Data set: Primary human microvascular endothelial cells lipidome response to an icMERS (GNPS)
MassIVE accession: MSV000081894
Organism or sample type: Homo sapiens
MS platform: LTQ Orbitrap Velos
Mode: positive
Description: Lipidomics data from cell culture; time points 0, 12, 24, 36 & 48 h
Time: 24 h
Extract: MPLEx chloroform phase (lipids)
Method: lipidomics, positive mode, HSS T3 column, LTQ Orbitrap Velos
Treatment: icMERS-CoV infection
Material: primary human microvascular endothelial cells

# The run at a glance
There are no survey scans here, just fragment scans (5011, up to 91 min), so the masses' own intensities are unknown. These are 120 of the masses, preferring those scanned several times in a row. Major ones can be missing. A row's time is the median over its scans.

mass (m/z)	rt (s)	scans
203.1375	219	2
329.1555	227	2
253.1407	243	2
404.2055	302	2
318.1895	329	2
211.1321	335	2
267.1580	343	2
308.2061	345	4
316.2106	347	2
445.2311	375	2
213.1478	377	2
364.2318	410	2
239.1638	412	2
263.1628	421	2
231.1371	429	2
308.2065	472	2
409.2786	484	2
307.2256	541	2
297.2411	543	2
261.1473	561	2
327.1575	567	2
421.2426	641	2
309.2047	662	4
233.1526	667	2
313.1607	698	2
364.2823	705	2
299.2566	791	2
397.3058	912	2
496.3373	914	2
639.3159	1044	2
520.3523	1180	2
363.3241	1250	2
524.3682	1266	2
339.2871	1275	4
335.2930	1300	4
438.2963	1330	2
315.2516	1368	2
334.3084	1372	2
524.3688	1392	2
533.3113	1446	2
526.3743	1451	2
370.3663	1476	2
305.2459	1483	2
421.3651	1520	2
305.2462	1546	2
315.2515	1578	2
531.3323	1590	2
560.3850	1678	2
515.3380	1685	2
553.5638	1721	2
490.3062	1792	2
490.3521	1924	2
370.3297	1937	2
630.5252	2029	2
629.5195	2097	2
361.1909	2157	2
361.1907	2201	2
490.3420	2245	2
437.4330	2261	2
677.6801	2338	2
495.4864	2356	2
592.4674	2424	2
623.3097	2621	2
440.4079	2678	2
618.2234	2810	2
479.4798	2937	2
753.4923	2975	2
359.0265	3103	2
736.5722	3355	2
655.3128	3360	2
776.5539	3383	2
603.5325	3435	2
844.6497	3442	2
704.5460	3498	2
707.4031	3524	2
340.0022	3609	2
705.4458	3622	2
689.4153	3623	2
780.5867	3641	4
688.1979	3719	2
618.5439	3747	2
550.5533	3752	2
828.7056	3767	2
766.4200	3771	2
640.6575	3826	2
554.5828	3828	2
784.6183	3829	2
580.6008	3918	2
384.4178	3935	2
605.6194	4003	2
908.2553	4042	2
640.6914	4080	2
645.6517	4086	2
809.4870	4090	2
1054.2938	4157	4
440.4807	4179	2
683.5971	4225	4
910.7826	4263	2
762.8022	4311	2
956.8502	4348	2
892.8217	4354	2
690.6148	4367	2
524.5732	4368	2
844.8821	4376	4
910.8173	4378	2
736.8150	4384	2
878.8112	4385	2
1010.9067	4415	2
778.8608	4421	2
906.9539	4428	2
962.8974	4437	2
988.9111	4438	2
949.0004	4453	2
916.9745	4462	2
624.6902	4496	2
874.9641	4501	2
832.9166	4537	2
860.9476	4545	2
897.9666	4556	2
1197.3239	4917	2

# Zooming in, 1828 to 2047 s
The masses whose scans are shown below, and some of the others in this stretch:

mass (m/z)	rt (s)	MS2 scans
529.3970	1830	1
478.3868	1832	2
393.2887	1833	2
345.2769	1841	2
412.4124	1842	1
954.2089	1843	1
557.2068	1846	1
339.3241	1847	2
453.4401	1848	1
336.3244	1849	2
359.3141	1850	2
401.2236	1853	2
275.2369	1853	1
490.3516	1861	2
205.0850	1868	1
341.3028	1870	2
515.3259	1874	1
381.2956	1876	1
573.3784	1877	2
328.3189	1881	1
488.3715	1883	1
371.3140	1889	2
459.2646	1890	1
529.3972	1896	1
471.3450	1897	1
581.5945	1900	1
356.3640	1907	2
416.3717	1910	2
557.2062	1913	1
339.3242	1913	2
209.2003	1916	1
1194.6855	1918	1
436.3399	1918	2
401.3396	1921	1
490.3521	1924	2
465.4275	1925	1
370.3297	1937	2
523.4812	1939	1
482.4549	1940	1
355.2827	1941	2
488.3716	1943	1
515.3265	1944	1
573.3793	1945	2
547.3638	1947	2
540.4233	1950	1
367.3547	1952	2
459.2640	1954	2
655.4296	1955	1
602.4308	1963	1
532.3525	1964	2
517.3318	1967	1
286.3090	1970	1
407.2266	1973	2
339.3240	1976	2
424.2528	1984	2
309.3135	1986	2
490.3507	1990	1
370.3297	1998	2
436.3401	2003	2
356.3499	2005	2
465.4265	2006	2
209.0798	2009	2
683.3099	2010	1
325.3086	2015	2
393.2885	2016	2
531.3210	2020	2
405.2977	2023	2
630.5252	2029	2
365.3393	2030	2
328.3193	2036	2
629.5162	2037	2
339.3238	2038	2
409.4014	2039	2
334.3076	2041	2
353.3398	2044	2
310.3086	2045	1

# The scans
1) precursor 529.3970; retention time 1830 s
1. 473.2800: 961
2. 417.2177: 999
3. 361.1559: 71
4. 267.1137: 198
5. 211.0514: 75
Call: Ion formula probably C32H53N2O4+. This ion alone may not settle the call. Some main peaks are unassigned, so the spectrum may be mixed.

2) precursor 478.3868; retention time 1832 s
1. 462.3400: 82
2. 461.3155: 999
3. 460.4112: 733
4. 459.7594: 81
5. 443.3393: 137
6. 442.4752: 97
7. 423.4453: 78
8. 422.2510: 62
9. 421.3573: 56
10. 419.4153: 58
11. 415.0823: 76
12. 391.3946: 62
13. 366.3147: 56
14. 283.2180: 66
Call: Ion formula C29H52NO4+; adduct and structure open. This scan alone may not settle the call. Some main peaks are unassigned, so the spectrum may be mixed.

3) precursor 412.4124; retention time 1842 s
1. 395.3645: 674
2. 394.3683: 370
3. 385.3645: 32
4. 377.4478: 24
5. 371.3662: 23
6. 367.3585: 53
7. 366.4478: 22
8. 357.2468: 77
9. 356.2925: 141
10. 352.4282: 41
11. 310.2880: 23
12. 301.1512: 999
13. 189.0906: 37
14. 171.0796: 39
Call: Ion formula probably C26H54NO2+. This scan alone may not settle the call. Some main peaks are unassigned, so the spectrum may be mixed.

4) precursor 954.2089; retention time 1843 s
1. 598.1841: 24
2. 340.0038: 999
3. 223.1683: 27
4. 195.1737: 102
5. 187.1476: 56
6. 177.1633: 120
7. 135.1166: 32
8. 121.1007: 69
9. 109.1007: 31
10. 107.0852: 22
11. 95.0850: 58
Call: Small ions: 121.1007 C9H13+, 95.0850 C7H11+.

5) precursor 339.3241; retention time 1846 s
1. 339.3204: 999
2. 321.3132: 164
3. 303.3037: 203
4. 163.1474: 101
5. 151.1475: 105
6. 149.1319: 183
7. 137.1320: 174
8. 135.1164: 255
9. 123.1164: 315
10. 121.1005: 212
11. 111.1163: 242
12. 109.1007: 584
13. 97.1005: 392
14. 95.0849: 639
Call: [M+H]+ of C22H42O2. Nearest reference: FA 22:1; the fit is partial. Double-bond position and branching are not determined. Belongs to fatty acid.
Assigned peaks: 95.0849 = C7H11+; 97.1005 = C7H13+; 109.1007 = C8H13+; 111.1163 = C8H15+; 121.1005 = C9H13+; 123.1164 = C9H15+; 135.1164 = C10H15+; 137.1320 = C10H17+; 149.1319 = C11H17+; 151.1475 = C11H19+; 163.1474 = C12H19+; 303.3037 = C22H39+; 321.3132 = C22H41O+

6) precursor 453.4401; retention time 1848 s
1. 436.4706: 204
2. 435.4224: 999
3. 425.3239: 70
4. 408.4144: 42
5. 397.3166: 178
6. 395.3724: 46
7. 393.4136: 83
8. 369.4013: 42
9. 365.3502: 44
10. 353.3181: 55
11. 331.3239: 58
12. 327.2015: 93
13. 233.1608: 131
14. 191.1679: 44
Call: Ion formula C28H57N2O2+; adduct and structure open. This scan alone may not settle the call. Some main peaks are unassigned, so the spectrum may be mixed.

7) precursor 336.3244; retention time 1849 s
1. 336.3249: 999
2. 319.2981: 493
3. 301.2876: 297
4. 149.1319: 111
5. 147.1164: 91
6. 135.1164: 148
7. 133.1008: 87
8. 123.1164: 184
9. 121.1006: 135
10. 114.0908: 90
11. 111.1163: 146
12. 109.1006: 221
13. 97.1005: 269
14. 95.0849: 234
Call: Tentatively the lipid FA 22:2 amide (C22H41NO, [M+H]+).
Assigned peaks: 95.0849 = C7H11+; 97.1005 = C7H13+; 109.1006 = C8H13+; 111.1163 = C8H15+; 114.0908 = C6H12NO+; 121.1006 = C9H13+; 123.1164 = C9H15+; 133.1008 = C10H13+; 135.1164 = C10H15+; 147.1164 = C11H15+; 149.1319 = C11H17+; 301.2876 = C22H37+; 319.2981 = C22H39O+; 336.3249 = C22H42NO+ (precursor)

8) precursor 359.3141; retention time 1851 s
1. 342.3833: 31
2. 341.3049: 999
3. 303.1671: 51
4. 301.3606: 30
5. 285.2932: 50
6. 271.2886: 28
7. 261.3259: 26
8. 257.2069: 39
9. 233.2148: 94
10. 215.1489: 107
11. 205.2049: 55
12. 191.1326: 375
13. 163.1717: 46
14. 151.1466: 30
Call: Ion C21H43O4+, likely [M+H]+ of C21H42O4; structure open.
Assigned peaks: 341.3049 = C21H41O3+

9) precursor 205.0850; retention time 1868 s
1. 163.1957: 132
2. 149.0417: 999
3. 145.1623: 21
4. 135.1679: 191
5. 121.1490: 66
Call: Ion formula probably C12H13O3+. This scan alone may not settle the call. Some main peaks are unassigned, so the spectrum may be mixed.

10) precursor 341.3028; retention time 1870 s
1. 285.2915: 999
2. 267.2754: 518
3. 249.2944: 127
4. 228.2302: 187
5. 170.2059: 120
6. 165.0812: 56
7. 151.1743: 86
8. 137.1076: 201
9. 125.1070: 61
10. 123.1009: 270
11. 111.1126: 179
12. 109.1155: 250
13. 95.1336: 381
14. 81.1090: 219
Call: Ion formula C21H41O3+; adduct and structure open. This scan alone may not settle the call.

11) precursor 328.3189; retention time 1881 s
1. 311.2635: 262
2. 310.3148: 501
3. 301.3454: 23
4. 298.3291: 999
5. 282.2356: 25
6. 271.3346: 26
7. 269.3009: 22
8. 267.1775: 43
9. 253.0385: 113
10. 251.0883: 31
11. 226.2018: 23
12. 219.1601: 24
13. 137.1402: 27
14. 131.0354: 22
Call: Ion formula probably C20H42NO2+. This scan alone may not settle the call.

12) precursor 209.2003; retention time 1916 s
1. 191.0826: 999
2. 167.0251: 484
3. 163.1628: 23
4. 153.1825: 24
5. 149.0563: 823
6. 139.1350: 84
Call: Ion formula C13H25N2+; adduct and structure open. This scan alone may not settle the call. Some main peaks are unassigned, so the spectrum may be mixed.

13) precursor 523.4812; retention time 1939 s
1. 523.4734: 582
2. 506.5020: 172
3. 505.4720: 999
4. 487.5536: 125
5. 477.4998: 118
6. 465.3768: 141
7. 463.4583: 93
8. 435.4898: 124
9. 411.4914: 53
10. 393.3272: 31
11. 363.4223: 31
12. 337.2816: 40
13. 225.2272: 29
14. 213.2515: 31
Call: Precursor loses H2O to 505.4720. Formula candidates: C32H63N2O3+, score 0.93. Top candidate: [M+H]+ of C32H62N2O3. Under C32H63N2O3+: peaks explained: 505.4720 C32H61N2O2+, 435.4898 C31H63+.

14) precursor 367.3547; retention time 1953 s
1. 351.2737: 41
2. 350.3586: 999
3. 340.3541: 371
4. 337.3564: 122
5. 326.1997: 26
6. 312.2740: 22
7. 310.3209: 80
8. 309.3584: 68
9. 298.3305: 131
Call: Ion formula probably C24H47O2+. This scan alone may not settle the call. Some main peaks are unassigned, so the spectrum may be mixed.

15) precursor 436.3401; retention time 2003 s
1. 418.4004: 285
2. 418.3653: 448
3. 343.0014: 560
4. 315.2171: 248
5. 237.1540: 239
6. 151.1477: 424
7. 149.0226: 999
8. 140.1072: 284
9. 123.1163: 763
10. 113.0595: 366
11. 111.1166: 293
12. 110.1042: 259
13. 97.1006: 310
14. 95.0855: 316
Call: Ion formula probably C26H46NO4+.
Assigned peaks: 95.0855 = C7H11+; 97.1006 = C7H13+; 111.1166 = C8H15+; 113.0595 = C6H9O2+; 123.1163 = C9H15+; 149.0226 = C8H5O3+; 151.1477 = C11H19+

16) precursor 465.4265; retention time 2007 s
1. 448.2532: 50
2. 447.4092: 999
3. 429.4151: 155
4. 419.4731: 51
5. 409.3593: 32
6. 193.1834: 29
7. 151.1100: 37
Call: Ion formula C30H57O3+; adduct and structure open. This scan alone may not settle the call.

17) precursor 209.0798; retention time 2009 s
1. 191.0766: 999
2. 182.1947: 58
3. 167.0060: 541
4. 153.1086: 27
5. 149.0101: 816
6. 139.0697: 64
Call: Ion formula probably C11H13O4+. This scan alone may not settle the call. Some main peaks are unassigned, so the spectrum may be mixed.

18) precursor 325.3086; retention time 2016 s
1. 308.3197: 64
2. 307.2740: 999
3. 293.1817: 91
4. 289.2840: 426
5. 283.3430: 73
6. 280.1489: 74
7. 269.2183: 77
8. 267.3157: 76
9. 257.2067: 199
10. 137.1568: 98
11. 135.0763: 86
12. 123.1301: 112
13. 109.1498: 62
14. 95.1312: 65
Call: Ion formula C21H41O2+; adduct and structure open. This scan alone may not settle the call.

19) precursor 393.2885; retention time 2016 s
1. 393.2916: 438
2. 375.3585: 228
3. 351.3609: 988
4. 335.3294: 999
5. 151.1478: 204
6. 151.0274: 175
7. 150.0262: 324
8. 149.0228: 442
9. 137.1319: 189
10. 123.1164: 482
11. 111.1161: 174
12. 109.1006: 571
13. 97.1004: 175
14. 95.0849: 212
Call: Small ions: 151.1478 C11H19+, 137.1319 C10H17+, 123.1164 C9H15+, 111.1161 C8H15+, 109.1006 C8H13+, 97.1004 C7H13+, 95.0849 C7H11+.

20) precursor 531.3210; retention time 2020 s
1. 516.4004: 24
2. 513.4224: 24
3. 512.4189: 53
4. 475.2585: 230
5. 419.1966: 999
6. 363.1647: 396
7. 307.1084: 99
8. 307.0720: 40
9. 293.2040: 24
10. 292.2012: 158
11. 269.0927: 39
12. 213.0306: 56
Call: Ion formula probably C31H48O5P+.
Assigned peaks: 213.0306 = C9H10O4P+; 307.0720 = C15H16O5P+; 307.1084 = C16H20O4P+; 419.1966 = C23H32O5P+; 475.2585 = C27H40O5P+

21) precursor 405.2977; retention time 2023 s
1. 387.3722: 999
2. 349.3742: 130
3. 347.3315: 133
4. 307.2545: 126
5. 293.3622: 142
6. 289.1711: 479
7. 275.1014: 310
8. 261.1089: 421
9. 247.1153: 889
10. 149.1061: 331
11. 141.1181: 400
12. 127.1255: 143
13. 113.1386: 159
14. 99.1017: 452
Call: Ion formula C25H41O4+; adduct and structure open. This scan alone may not settle the call. Some main peaks are unassigned, so the spectrum may be mixed.

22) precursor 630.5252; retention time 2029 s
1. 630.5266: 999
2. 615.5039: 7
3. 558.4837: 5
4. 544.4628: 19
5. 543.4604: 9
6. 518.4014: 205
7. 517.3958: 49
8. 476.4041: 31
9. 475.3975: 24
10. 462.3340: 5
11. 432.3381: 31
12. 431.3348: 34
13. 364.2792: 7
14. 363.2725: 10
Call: Formula candidates: C36H72NO7+, score 0.31.

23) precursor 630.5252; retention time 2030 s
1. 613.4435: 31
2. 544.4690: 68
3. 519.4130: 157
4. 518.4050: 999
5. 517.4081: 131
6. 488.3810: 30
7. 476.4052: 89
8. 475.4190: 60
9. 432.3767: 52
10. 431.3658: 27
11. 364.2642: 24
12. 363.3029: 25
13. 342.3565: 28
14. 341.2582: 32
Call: Formula candidates: C36H72NO7+, score 0.22.

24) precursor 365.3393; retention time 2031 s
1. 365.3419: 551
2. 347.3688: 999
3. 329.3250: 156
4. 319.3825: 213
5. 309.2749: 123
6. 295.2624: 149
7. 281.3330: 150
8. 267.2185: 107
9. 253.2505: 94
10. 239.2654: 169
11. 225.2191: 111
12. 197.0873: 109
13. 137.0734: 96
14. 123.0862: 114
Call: Ion formula C24H45O2+; adduct and structure open. This scan alone may not settle the call. Some main peaks are unassigned, so the spectrum may be mixed.

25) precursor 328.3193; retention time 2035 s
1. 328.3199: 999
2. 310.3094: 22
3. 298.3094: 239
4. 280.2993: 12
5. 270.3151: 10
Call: Ion C20H42NO2+, likely [M+H]+ of C20H41NO2; structure open.
Assigned peaks: 270.3151 = C18H40N+; 280.2993 = C19H38N+; 298.3094 = C19H40NO+; 310.3094 = C20H40NO+; 328.3199 = C20H42NO2+ (precursor)
Possible structures for C20H41NO2 [M+H]+ (probability): NAE 18:0, CCCCCCCCCCCCCCCCCC(=O)NCCO (42%); N,N-Dimethylsphingosine, CCCCCCCCCCCCCC=CC(O)C(CO)N(C)C (3%); not listed (55%)

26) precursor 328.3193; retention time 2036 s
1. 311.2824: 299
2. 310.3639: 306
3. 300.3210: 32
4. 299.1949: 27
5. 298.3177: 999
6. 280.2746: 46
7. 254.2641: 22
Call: Ion formula C20H42NO2+; adduct and structure open.

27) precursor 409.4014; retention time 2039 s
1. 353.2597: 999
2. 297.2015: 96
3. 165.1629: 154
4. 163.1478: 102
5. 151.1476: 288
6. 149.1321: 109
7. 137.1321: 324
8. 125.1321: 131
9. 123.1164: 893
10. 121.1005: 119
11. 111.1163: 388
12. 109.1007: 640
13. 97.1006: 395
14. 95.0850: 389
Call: Ion C27H53O2+, likely [M+H]+ of C27H52O2; structure open.
Assigned peaks: 95.0850 = C7H11+; 97.1006 = C7H13+; 109.1007 = C8H13+; 111.1163 = C8H15+; 121.1005 = C9H13+; 123.1164 = C9H15+; 125.1321 = C9H17+; 137.1321 = C10H17+; 149.1321 = C11H17+; 151.1476 = C11H19+; 163.1478 = C12H19+; 165.1629 = C12H21+

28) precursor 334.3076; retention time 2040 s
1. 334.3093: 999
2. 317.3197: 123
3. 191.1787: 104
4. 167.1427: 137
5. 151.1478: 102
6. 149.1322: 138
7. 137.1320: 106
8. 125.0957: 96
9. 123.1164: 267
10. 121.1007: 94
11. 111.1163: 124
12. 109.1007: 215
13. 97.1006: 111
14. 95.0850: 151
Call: Ion formula probably C22H40NO+.
Assigned peaks: 95.0850 = C7H11+; 97.1006 = C7H13+; 109.1007 = C8H13+; 111.1163 = C8H15+; 121.1007 = C9H13+; 123.1164 = C9H15+; 125.0957 = C8H13O+; 137.1320 = C10H17+; 149.1322 = C11H17+; 151.1478 = C11H19+; 167.1427 = C11H19O+; 191.1787 = C14H23+; 334.3093 = C22H40NO+ (precursor)

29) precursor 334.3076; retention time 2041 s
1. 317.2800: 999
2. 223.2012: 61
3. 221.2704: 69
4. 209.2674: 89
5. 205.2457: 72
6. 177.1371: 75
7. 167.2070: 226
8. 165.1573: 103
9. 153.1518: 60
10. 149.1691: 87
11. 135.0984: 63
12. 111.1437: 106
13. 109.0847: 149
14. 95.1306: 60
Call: Ion formula probably C22H40NO+. This scan alone may not settle the call.

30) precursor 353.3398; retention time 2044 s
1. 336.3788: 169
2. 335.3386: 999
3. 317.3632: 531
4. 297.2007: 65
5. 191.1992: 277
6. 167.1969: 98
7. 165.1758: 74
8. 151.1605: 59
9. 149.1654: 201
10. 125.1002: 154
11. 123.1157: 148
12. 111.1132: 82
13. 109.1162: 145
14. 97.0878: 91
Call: Ion formula C23H45O2+; adduct and structure open. This scan alone may not settle the call. Some main peaks are unassigned, so the spectrum may be mixed.

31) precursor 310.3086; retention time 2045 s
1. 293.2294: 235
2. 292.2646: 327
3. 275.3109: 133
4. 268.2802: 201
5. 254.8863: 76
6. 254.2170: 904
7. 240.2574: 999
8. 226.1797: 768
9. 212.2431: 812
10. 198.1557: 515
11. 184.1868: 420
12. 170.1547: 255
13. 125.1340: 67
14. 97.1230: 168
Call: Ion formula probably C20H40NO+. This ion alone may not settle the call.

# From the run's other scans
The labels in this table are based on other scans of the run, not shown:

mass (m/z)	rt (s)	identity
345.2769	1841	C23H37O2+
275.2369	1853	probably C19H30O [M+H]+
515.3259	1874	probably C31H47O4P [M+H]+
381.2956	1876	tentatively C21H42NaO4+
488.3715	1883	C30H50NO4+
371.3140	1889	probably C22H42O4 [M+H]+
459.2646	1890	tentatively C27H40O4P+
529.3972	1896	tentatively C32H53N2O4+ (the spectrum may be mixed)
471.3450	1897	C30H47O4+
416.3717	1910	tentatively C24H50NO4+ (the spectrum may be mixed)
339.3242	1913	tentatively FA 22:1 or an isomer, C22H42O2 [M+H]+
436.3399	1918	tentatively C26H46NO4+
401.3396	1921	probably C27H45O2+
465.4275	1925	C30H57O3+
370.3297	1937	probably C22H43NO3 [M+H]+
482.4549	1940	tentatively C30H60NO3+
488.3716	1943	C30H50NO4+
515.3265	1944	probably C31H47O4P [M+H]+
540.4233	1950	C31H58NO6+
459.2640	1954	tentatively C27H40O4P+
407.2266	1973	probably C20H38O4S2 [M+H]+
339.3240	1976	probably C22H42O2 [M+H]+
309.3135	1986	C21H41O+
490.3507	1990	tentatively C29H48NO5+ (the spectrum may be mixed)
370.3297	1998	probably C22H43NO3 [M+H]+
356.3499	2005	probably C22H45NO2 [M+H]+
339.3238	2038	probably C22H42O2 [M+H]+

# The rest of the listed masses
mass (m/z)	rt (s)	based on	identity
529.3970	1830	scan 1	tentatively C32H53N2O4+ (the spectrum may be mixed)
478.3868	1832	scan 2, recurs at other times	probably C29H52NO4+ (the spectrum may be mixed) (perhaps background, or a peak's tail)
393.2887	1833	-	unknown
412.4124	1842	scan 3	tentatively C26H54NO2+ (the spectrum may be mixed)
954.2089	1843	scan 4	unknown
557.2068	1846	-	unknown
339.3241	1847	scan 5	tentatively FA 22:1 or an isomer, C22H42O2 [M+H]+
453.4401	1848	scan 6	probably C28H57N2O2+ (the spectrum may be mixed)
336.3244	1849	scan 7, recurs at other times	tentatively FA 22:2 amide, C22H41NO [M+H]+, usually a lab contaminant (perhaps background, or a peak's tail)
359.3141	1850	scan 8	probably C21H42O4 [M+H]+
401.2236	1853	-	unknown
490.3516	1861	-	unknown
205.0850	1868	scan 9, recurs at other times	tentatively C12H13O3+ (the spectrum may be mixed) (perhaps background, or a peak's tail)
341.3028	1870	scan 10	probably C21H41O3+
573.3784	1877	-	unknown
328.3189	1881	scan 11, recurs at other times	tentatively C20H42NO2+ (perhaps background, or a peak's tail)
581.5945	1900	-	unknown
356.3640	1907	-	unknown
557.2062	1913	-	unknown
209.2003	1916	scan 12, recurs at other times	probably C13H25N2+ (the spectrum may be mixed) (perhaps background, or a peak's tail)
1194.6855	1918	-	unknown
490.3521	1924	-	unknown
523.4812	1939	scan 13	unknown
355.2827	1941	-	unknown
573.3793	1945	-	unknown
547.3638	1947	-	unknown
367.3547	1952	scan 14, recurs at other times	tentatively C24H47O2+ (the spectrum may be mixed) (perhaps background, or a peak's tail)
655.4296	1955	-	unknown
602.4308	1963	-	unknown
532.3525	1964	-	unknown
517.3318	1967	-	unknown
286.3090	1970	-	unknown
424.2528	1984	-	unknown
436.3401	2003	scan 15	tentatively C26H46NO4+
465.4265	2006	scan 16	probably C30H57O3+
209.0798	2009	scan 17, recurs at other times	tentatively C11H13O4+ (the spectrum may be mixed) (perhaps background, or a peak's tail)
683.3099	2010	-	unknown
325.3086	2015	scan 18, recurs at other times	probably C21H41O2+ (perhaps background, or a peak's tail)
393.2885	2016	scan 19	unknown
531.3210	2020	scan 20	tentatively C31H48O5P+
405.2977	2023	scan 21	probably C25H41O4+ (the spectrum may be mixed)
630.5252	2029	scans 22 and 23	unknown
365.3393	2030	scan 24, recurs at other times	probably C24H45O2+ (the spectrum may be mixed) (perhaps background, or a peak's tail)
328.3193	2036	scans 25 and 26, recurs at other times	probably C20H41NO2 [M+H]+ (perhaps background, or a peak's tail)
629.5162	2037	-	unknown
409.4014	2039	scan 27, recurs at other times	probably C27H52O2 [M+H]+ (perhaps background, or a peak's tail)
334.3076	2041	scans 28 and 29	tentatively C22H40NO+
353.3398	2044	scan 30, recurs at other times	probably C23H45O2+ (the spectrum may be mixed) (perhaps background, or a peak's tail)
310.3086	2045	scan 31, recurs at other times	tentatively C20H40NO+ (perhaps background, or a peak's tail)